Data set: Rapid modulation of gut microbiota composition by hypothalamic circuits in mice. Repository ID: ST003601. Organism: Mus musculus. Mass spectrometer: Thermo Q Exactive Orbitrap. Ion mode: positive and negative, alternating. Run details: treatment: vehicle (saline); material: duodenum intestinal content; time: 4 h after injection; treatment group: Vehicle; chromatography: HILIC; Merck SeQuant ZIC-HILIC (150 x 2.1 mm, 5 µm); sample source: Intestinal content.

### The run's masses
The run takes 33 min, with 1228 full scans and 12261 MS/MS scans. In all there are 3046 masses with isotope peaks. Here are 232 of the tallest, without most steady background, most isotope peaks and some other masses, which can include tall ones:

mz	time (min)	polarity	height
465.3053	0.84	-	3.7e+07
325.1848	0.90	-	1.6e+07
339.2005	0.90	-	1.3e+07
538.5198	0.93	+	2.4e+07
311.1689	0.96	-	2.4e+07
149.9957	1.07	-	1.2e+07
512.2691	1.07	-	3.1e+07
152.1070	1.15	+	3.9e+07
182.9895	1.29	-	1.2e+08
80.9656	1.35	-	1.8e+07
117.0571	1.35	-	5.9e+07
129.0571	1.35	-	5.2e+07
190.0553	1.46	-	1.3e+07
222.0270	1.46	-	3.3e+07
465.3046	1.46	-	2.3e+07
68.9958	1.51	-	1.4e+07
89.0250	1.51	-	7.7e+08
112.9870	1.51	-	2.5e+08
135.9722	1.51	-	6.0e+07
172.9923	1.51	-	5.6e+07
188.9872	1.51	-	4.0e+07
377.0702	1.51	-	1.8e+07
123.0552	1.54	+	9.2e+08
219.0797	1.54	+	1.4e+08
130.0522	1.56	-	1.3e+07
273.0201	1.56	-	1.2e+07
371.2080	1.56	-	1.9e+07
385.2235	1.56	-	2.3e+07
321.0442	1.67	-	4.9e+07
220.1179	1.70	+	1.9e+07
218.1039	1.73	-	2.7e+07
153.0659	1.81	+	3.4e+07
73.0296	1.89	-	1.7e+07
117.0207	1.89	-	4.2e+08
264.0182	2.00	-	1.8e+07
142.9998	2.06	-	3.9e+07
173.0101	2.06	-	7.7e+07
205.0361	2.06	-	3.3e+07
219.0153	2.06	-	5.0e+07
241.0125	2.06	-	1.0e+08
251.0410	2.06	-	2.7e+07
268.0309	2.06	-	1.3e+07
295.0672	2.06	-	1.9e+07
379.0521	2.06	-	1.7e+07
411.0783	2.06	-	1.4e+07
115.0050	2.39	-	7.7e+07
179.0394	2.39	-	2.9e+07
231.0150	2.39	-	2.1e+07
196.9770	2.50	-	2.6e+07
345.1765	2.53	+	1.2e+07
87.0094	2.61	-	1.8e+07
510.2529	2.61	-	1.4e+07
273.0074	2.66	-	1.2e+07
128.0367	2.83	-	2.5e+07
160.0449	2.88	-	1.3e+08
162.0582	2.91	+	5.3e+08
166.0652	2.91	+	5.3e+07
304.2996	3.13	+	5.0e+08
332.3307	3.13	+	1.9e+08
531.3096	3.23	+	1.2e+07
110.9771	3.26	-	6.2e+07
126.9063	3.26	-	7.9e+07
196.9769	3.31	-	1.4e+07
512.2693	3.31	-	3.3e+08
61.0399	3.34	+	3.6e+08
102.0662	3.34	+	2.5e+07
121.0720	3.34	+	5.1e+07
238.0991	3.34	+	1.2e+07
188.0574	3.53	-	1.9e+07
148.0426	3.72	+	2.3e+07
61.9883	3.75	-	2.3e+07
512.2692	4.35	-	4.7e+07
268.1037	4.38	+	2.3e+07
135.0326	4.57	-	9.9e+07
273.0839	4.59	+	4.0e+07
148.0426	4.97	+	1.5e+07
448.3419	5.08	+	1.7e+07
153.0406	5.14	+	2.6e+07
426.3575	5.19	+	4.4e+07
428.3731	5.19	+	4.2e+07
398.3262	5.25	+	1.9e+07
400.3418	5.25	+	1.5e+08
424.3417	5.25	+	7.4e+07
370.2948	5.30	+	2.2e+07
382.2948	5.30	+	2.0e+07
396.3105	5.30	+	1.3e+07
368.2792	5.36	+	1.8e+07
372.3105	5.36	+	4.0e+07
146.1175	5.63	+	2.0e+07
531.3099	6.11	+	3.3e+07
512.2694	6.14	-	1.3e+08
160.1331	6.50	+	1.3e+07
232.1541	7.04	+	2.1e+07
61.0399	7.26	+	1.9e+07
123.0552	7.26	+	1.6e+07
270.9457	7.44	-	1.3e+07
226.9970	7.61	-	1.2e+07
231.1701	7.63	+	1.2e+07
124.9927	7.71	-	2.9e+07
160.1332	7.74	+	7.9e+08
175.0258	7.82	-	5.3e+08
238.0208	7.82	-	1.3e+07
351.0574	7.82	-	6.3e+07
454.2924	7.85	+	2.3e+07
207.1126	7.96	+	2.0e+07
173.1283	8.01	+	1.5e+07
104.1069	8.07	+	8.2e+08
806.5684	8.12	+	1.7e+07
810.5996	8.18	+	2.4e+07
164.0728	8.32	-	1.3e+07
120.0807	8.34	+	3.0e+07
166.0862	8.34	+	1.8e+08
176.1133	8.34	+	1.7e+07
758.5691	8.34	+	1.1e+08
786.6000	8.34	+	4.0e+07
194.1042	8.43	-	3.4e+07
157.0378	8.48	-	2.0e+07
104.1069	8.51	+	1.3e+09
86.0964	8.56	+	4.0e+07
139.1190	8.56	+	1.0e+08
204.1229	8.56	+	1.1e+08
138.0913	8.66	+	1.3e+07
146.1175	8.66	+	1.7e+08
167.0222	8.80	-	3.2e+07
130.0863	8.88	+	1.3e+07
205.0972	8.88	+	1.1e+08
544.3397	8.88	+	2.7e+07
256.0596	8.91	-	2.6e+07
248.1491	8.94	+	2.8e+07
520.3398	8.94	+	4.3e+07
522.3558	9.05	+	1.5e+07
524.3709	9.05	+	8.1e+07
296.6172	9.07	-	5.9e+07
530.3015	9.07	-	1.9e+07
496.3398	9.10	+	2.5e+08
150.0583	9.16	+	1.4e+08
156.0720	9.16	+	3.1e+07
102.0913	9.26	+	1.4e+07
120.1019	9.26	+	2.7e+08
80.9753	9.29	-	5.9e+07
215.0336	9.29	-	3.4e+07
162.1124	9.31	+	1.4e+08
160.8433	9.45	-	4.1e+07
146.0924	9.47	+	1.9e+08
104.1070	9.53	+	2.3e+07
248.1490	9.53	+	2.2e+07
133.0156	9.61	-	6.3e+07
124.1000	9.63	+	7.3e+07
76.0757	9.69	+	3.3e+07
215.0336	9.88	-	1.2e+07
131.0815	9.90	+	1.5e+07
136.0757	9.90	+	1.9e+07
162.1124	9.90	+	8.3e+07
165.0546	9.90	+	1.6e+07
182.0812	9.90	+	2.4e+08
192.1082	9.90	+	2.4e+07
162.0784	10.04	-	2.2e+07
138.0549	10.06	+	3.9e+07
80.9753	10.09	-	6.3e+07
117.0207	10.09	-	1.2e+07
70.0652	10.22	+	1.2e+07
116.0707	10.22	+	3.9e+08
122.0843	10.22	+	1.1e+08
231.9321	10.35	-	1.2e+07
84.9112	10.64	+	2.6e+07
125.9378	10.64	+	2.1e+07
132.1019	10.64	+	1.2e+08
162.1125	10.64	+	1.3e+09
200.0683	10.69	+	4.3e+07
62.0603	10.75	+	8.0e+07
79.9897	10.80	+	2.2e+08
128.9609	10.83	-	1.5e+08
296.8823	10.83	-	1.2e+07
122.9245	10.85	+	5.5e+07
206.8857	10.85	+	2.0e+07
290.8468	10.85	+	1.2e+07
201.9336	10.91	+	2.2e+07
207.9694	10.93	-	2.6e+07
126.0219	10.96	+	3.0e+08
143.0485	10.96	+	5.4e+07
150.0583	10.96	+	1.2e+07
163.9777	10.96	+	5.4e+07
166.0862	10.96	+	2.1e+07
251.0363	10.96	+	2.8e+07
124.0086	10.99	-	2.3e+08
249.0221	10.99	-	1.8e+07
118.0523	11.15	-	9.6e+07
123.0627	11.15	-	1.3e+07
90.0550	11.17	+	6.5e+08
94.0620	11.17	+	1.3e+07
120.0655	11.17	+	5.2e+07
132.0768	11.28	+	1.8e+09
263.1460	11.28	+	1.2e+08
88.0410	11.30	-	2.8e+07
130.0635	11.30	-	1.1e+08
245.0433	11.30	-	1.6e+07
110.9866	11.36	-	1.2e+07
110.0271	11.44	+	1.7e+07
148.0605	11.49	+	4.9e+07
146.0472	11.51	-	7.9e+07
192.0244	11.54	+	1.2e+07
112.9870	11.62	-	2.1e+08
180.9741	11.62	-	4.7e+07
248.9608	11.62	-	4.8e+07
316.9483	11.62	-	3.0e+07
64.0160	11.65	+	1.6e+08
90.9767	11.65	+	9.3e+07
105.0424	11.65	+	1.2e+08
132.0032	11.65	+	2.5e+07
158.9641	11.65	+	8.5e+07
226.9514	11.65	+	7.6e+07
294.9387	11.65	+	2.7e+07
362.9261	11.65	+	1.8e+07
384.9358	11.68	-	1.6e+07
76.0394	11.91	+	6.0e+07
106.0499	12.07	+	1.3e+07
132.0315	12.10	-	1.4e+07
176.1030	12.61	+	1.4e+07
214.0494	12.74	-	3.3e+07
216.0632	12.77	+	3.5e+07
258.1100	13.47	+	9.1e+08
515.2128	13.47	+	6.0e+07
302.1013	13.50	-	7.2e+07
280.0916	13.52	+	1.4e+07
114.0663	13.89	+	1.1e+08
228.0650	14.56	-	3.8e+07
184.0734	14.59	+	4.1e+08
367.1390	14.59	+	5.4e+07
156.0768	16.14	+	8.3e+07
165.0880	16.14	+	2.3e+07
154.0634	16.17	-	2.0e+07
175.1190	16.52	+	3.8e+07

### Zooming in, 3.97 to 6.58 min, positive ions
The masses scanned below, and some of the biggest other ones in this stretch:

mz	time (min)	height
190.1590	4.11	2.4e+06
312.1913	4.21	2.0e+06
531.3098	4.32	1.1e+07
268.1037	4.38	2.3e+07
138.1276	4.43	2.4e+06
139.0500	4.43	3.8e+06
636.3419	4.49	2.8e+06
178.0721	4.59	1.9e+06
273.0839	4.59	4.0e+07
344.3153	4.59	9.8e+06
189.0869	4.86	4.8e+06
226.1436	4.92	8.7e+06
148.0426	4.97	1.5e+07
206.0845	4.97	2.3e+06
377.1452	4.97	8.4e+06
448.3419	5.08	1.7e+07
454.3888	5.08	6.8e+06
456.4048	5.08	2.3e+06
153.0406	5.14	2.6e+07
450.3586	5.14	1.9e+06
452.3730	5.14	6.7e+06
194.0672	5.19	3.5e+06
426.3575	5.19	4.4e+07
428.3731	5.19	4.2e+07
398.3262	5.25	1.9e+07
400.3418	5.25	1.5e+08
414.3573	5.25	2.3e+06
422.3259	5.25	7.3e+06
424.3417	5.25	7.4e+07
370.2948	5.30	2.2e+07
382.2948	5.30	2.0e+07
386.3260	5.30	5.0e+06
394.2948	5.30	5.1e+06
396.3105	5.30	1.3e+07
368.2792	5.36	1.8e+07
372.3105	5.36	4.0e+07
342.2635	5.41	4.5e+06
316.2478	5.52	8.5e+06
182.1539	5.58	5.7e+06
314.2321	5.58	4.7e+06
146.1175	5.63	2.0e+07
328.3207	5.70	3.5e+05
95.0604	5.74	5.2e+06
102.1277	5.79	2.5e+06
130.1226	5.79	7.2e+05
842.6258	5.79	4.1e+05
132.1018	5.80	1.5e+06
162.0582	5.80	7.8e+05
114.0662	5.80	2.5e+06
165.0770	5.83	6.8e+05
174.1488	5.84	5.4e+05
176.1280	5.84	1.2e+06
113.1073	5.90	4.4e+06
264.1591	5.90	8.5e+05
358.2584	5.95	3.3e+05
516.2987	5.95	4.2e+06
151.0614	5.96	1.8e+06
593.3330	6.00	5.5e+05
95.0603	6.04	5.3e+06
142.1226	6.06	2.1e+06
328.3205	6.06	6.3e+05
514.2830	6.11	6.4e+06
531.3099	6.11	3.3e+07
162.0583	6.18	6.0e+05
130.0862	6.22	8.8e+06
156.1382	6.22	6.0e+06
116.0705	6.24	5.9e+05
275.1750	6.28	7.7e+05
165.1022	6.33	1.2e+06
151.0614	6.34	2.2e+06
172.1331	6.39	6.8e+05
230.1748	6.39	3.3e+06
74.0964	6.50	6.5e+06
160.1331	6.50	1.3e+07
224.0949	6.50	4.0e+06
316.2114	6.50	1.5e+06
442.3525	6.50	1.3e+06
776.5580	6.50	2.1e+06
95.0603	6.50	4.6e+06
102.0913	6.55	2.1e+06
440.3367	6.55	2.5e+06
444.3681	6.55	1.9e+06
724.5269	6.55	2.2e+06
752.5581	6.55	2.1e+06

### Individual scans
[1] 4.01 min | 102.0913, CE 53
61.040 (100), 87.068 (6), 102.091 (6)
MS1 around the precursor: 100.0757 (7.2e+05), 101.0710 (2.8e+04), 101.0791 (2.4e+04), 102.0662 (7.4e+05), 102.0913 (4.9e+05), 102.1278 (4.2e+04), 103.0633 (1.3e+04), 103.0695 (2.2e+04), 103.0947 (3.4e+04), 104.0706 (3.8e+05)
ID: Best ion formula, uncertain: C5H12NO+. Much of the strong signal is not assigned to this ion. The spectrum may be mixed.

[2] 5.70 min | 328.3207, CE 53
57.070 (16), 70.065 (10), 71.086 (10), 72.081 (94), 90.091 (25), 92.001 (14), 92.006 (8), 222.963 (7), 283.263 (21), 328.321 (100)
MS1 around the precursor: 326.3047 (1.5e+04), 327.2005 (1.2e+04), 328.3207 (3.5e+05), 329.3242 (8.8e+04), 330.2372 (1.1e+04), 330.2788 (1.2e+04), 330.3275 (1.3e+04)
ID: Assigned product ions: 283.263 C18H35O2+, 90.091 C4H12NO+, 72.081 C4H10N+. C20H42NO2+; most likely C20H41NO2 as [M+H]+. No structure assigned. (p = 0.97).
Chance of each structure for C20H41NO2 [M+H]+: 16% 2-(dimethylamino)ethyl hexadecanoate, CCCCCCCCCCCCCCCC(=O)OCCN(C)C; 9% 1-(dimethylamino)ethyl hexadecanoate, CCCCCCCCCCCCCCCC(=O)OC(C)N(C)C; 75% something else

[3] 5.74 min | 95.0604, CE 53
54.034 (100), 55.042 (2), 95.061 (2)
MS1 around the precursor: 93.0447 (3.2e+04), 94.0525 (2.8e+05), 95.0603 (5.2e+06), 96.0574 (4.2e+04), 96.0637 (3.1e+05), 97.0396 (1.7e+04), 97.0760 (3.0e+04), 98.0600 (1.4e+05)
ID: Composition C5H7N2+; not identified further. May be an in-source fragment. (p = 1.00)

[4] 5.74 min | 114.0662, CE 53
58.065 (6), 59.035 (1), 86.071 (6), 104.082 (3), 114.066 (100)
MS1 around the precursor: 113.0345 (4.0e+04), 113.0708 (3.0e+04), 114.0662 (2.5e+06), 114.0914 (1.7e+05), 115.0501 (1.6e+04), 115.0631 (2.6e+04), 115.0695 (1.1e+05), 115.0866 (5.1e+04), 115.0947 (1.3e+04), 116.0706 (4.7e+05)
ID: C4H8N3O+; most likely C4H7N3O as [M+H]+. No structure assigned. (p = 0.91).
Chance of each structure for C4H7N3O [M+H]+: 34% Creatinine, CN1CC(=O)NC1=N; 66% something else

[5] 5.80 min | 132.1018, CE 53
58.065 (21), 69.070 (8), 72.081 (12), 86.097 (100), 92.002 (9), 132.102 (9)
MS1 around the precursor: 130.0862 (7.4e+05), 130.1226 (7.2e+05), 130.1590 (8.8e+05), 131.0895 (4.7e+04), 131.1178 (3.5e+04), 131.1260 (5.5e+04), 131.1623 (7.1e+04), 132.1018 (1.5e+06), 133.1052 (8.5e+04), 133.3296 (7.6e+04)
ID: C6H14NO2+; most likely C6H13NO2 as [M+H]+. No structure assigned. (p = 0.98).
Chance of each structure for C6H13NO2 [M+H]+: 21% Isoleucine, CCC(C)C(N)C(=O)O; 79% something else

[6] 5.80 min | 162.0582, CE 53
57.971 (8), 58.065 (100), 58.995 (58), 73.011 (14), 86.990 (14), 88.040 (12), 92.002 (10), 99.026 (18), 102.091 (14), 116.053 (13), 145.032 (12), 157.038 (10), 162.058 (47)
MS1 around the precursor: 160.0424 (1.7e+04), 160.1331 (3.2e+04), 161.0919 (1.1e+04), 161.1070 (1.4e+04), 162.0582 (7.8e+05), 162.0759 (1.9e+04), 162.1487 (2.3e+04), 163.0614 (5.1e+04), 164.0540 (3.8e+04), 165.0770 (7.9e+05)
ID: C6H12NO2S+; most likely C6H11NO2S as [M+H]+. No structure assigned. (p = 0.98).
Chance of each structure for C6H11NO2S [M+H]+: 29% CC1(C)NC(C(=O)O)CS1; 24% 2-ethyl-1,3-thiazolidine-4-carboxylic acid, CCC1NC(C(=O)O)CS1; 4% 6-methylthiomorpholine-3-carboxylic acid, CC1CNC(C(=O)O)CS1; 43% something else

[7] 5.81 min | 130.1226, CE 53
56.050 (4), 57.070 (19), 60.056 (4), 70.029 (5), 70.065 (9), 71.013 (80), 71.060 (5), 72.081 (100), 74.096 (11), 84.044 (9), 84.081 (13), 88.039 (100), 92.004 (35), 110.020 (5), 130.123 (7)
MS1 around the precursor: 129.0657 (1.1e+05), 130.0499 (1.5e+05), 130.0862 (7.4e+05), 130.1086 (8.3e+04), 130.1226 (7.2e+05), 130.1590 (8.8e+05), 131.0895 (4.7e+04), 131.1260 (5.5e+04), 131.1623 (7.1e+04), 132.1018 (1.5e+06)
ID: C7H16NO+; most likely C7H15NO as [M+H]+. No structure assigned. The spectrum may be mixed.

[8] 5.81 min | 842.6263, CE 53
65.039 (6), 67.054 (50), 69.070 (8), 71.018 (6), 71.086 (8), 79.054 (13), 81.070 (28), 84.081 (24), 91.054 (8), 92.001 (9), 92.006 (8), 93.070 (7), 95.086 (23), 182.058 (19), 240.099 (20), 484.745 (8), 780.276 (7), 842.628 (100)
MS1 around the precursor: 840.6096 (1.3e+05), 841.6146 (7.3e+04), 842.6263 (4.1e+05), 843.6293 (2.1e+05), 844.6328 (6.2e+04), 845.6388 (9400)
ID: By mass alone: 95.086 C7H11+, 84.081 C5H10N+, 81.070 C6H9+, 79.054 C6H7+, 67.054 C5H7+. Often a marker: 84.081 (lysine or pipecolate immonium); isomers are possible.

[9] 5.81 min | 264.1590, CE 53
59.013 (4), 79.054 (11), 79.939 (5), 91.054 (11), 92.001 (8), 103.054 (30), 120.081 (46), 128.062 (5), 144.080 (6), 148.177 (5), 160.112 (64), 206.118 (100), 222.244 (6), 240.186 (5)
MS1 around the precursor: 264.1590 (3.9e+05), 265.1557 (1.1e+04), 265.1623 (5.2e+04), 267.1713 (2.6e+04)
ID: Fragment formulas: 206.118 C12H16NO2+, 160.112 C11H14N+, 120.081 C8H10N+. C15H22NO3+; most likely C15H21NO3 as [M+H]+. No structure assigned. (p = 0.96). Class: Carboxylic acids and derivatives.
Chance of each structure for C15H21NO3 [M+H]+: 11% CC(=O)CC(C)(C)NC(Cc1ccccc1)C(=O)O (in silico); 89% something else

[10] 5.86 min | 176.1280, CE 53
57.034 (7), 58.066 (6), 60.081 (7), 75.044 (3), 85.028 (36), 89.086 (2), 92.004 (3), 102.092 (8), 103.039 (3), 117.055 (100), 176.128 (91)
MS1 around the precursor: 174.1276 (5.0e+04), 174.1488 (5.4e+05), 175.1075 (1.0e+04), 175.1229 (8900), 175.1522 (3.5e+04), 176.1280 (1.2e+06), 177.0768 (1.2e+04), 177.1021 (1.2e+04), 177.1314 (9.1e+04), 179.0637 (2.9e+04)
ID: Composition C8H18NO3+; not identified further. (p = 1.00)

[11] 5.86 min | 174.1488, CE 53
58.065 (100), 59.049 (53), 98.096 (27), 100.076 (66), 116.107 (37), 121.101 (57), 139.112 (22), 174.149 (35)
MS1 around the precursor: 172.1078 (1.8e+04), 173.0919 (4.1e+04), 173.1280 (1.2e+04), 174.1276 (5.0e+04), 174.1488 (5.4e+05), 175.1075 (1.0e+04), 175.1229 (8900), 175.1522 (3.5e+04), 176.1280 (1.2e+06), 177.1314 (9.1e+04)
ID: Peaks explained: 121.101 C9H13+, 100.076 C5H10NO+, 58.065 C3H8N+. Composition C9H20NO2+; not identified further. (p = 0.99)

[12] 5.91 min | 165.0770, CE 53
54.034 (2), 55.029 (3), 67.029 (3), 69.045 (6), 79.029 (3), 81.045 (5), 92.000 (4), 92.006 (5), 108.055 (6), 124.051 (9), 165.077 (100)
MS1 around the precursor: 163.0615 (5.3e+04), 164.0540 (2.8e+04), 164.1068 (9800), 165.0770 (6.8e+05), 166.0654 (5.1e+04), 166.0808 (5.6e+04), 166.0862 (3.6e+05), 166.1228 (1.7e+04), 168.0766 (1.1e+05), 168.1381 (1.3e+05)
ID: Composition C7H9N4O+; not identified further. (p = 1.00)

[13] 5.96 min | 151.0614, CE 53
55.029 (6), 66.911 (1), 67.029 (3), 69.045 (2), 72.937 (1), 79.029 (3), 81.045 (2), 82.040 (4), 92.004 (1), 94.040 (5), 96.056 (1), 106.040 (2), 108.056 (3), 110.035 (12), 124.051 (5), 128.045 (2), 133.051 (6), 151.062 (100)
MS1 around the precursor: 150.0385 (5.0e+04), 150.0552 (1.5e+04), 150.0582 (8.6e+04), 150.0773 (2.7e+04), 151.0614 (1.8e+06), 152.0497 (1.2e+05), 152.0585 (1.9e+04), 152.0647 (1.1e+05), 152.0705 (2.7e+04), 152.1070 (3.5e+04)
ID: Composition C6H7N4O+; not identified further. (p = 1.00)

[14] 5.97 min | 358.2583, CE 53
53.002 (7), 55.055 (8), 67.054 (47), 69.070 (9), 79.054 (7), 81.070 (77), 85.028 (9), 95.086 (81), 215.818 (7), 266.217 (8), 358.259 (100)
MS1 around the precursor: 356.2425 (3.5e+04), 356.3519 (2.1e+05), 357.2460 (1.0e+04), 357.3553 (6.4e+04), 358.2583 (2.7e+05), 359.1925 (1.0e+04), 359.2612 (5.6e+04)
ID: Peaks explained: 95.086 C7H11+, 85.028 C4H5O2+, 81.070 C6H9+, 67.054 C5H7+. Best ion formula, uncertain: C19H36NO5+. (p = 0.51)

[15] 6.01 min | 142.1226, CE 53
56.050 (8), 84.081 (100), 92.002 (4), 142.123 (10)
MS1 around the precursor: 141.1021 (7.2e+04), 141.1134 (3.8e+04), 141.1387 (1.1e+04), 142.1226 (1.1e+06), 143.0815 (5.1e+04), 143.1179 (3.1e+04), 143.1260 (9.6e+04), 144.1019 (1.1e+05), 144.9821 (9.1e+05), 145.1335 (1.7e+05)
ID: C8H16NO+; most likely C8H15NO as [M+H]+. No structure assigned. (p = 0.96).
Chance of each structure for C8H15NO [M+H]+: 42% Pelletierine, CC(=O)CC1CCCCN1; 7% Hygrine, CC(=O)CC1CCCN1C; 5% 3-prop-2-enoxypiperidine, C=CCOC1CCCNC1; 46% something else

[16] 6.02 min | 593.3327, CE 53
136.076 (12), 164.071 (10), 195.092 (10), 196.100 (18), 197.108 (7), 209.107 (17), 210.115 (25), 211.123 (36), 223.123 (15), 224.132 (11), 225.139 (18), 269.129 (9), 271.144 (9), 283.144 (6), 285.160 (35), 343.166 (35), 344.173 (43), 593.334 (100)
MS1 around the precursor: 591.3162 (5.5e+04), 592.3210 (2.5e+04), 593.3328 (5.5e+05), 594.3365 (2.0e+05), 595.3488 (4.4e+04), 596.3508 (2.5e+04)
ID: Best ion formula, uncertain: C33H45N4O6+. This spectrum alone may not be enough to confirm it. (p = 0.72).
Chance of each structure for C33H44N4O6 [M+H]+: 32% Urobilinogen, CCC1=C(C)C(Cc2[nH]c(Cc3[nH]c(CC4NC(=O)C(C)=C4CC)c(C)c3CCC(=O)O)c(CCC(=O)O)c2C)NC1=O; 6% CCC=C(C)C(Cc1[nH]c(C=C2N=C(CC3NC(=O)C(C)=C3CC)C(C)=C2CCC(=O)O)c(CCC(=O)O)c1C)NC=O; 62% something else

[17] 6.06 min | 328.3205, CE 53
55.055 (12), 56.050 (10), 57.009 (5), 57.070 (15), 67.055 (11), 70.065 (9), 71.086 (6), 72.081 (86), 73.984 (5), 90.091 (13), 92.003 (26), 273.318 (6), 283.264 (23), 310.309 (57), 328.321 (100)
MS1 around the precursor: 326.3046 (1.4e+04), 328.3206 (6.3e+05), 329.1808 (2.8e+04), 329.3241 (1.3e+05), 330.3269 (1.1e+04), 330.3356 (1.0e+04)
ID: Assigned product ions: 283.264 C18H35O2+, 90.091 C4H12NO+, 72.081 C4H10N+, 67.055 C5H7+, 57.070 C4H9+, 55.055 C4H7+. C20H42NO2+; most likely C20H41NO2 as [M+H]+. No structure assigned. (p = 0.92).
Chance of each structure for C20H41NO2 [M+H]+: 16% 2-(dimethylamino)ethyl hexadecanoate, CCCCCCCCCCCCCCCC(=O)OCCN(C)C; 9% 1-(dimethylamino)ethyl hexadecanoate, CCCCCCCCCCCCCCCC(=O)OC(C)N(C)C; 75% something else

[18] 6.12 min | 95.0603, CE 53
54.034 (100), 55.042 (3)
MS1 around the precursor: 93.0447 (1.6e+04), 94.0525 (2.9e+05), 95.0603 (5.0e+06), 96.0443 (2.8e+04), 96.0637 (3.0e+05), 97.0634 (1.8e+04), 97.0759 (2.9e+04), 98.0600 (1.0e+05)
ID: Composition C5H7N2+; not identified further. (p = 1.00)

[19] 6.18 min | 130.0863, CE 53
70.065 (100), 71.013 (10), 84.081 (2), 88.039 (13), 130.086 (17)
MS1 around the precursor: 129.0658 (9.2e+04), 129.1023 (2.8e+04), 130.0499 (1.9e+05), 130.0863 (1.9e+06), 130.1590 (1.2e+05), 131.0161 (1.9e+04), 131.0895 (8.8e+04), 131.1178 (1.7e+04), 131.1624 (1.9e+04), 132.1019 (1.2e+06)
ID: Assigned product ions: 88.039 C3H6NO2+, 71.013 C3H3O2+, 70.065 C4H8N+. C6H12NO2+; most likely C6H11NO2 as [M+H]+. No structure assigned. (p = 0.97).
Chance of each structure for C6H11NO2 [M+H]+: 5% 3-iminohexanoic acid, CCCC(=N)CC(=O)O; 5% O=C(O)CC1CCCN1; 90% something else

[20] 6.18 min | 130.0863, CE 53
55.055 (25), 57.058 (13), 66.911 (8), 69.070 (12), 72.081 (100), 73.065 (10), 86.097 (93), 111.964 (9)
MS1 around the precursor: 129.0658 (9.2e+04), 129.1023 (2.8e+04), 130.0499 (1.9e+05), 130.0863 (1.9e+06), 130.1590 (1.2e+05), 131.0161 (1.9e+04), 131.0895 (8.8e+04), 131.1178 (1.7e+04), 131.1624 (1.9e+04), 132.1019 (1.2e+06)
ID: Composition C6H12NO2+; not identified further. (p = 0.95)

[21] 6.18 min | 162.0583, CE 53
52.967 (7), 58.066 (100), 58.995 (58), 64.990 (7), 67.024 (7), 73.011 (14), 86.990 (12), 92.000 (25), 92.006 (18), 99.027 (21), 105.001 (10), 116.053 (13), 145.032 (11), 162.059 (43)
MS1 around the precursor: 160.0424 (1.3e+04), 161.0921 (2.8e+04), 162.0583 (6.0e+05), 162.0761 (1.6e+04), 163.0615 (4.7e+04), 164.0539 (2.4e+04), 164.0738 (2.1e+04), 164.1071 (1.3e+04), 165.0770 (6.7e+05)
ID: Composition C6H12NO2S+; not identified further. (p = 1.00) Class: Carboxylic acids and derivatives.

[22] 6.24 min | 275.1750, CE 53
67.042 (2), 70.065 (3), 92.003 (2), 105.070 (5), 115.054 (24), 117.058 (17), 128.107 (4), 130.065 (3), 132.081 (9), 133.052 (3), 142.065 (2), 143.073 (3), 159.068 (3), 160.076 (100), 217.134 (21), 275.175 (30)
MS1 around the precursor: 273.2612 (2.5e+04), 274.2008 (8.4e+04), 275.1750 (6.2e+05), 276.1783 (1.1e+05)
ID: Fragments: 217.134 C13H17N2O+, 160.076 C10H10NO+, 132.081 C9H10N+, 128.107 C7H14NO+, 115.054 C9H7+, 105.070 C8H9+. Composition C16H23N2O2+; not identified further. (p = 0.95)

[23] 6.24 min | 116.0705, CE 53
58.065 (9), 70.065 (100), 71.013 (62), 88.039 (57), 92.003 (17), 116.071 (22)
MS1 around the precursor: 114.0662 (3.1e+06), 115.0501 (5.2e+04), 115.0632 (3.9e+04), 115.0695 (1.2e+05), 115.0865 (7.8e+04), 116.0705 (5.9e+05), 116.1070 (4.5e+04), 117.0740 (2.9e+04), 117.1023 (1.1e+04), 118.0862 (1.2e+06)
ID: Fragment formulas: 88.039 C3H6NO2+, 71.013 C3H3O2+, 70.065 C4H8N+, 58.065 C3H8N+. C5H10NO2+; most likely C5H9NO2 as [M+H]+. No structure assigned. (p = 0.87).
Chance of each structure for C5H9NO2 [M+H]+: 41% Proline, O=C(O)C1CCCN1; 59% something else

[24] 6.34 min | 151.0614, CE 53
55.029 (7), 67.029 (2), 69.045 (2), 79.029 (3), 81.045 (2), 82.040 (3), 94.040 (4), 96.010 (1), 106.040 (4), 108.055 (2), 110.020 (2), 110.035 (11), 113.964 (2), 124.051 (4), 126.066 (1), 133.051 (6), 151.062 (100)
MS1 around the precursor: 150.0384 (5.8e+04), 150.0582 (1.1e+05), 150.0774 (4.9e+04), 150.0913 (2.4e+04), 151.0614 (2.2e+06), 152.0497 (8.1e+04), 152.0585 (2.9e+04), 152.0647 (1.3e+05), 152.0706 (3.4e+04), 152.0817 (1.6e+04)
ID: Peaks explained: 110.035 C4H4N3O+, 55.029 C2H3N2+. Composition C6H7N4O+; not identified further. (p = 1.00) Class: Imidazopyrimidines.

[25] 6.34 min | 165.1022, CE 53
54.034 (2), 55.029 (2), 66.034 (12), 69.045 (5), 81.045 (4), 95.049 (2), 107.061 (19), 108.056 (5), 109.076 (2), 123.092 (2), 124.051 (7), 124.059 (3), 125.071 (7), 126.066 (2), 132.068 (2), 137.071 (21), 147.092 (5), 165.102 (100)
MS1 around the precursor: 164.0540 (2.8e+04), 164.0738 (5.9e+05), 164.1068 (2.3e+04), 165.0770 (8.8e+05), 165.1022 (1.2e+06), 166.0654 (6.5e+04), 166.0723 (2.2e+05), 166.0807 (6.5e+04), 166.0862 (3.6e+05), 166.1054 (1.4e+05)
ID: Composition C9H13N2O+; not identified further. (p = 0.91)

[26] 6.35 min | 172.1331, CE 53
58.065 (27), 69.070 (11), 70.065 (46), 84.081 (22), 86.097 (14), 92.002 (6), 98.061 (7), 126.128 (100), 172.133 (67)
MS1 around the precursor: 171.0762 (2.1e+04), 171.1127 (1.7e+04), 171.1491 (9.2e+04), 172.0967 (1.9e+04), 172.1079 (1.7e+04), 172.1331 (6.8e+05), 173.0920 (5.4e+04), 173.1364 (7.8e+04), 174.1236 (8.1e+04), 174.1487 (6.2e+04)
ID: Composition C9H18NO2+; not identified further. (p = 1.00)

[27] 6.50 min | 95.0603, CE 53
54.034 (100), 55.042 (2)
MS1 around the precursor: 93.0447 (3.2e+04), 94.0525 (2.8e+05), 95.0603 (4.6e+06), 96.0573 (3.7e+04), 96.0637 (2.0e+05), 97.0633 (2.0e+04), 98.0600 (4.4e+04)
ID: Composition C5H7N2+; not identified further. (p = 1.00)

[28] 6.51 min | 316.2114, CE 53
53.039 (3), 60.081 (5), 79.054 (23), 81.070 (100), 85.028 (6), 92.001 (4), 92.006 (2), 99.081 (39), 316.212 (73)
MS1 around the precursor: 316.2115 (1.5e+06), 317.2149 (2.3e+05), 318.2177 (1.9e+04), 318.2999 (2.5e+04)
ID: Composition C16H30NO5+; not identified further. (p = 0.99)

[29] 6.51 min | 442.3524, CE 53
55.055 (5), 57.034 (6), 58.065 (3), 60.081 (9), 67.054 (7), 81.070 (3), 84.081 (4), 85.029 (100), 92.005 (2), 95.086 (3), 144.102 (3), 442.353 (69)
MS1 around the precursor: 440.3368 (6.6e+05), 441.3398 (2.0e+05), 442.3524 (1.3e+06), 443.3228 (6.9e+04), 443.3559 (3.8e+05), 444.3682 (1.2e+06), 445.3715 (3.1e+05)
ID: Fragments: 85.029 C4H5O2+, 67.054 C5H7+, 60.081 C3H10N+, 57.034 C3H5O+. [M+H]+ of CAR 18:1;O, C25H47NO5 (rule-based lipid annotation). The places of the oxygens and of any double bond are not determined.

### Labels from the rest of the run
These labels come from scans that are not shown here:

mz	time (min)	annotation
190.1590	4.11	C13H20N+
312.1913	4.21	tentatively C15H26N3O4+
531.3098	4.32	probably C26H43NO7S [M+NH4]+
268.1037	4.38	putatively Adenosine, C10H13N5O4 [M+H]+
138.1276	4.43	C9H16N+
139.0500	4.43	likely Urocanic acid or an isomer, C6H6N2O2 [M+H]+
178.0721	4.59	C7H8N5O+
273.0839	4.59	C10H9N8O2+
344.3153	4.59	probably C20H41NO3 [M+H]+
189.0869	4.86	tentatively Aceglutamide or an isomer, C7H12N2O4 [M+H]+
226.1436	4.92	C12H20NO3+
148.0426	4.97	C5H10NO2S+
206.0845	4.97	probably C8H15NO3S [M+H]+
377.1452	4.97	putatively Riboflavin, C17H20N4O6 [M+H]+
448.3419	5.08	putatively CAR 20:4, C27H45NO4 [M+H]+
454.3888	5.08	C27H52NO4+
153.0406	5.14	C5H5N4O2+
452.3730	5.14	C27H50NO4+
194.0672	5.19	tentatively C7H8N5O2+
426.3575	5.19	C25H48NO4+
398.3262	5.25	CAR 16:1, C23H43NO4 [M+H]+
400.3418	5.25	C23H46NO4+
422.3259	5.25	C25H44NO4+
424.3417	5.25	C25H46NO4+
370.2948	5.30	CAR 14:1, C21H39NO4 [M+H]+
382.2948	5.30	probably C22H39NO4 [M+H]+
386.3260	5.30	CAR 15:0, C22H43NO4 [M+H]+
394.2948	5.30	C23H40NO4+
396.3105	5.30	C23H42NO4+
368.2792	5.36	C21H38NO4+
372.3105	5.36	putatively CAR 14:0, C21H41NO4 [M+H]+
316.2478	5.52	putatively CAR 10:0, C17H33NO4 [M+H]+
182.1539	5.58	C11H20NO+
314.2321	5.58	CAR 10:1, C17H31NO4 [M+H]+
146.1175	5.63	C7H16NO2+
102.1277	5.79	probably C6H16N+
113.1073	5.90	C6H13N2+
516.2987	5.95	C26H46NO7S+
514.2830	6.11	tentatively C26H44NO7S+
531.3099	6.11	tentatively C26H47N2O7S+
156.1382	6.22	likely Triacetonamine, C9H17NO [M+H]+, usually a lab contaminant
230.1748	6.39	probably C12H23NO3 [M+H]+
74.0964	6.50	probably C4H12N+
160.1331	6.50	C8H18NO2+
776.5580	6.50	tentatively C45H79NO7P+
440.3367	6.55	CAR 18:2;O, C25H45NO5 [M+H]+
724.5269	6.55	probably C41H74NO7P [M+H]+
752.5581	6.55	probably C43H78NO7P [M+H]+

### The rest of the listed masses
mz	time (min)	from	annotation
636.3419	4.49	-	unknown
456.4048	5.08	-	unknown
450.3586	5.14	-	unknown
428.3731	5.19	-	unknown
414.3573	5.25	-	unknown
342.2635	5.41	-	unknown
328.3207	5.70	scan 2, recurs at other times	probably C20H41NO2 [M+H]+ (perhaps background, or a peak's tail)
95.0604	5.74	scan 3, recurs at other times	C5H7N2+ (perhaps background, or a peak's tail)
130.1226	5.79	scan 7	probably C7H15NO [M+H]+ (the spectrum may be mixed)
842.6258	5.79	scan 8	unknown
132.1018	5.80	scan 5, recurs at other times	probably C6H13NO2 [M+H]+ (perhaps background, or a peak's tail)
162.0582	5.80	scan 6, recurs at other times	probably C6H11NO2S [M+H]+ (perhaps background, or a peak's tail)
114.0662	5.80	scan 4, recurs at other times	probably C4H7N3O [M+H]+ (perhaps background, or a peak's tail)
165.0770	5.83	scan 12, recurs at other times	C7H9N4O+ (perhaps background, or a peak's tail)
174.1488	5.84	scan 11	C9H20NO2+
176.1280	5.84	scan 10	C8H18NO3+
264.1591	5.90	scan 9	probably C15H21NO3 [M+H]+
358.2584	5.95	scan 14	tentatively C19H36NO5+
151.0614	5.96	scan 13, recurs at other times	C6H7N4O+ (perhaps background, or a peak's tail)
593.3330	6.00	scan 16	tentatively C33H45N4O6+
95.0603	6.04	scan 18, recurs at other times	C5H7N2+ (perhaps background, or a peak's tail)
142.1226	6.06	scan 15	probably C8H15NO [M+H]+
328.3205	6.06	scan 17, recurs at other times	probably C20H41NO2 [M+H]+ (perhaps background, or a peak's tail)
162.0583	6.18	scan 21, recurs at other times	C6H12NO2S+ (perhaps background, or a peak's tail)
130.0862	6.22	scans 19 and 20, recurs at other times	probably C6H11NO2 [M+H]+ (perhaps background, or a peak's tail)
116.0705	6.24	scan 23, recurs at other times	probably C5H9NO2 [M+H]+ (perhaps background, or a peak's tail)
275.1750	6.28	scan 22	C16H23N2O2+
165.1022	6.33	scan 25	C9H13N2O+
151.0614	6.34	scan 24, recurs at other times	C6H7N4O+ (perhaps background, or a peak's tail)
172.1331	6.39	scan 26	C9H18NO2+
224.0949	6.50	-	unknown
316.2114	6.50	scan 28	C16H30NO5+
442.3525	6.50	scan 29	CAR 18:1;O, C25H47NO5 [M+H]+
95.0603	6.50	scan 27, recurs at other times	C5H7N2+ (perhaps background, or a peak's tail)
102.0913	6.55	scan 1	tentatively C5H12NO+ (the spectrum may be mixed)
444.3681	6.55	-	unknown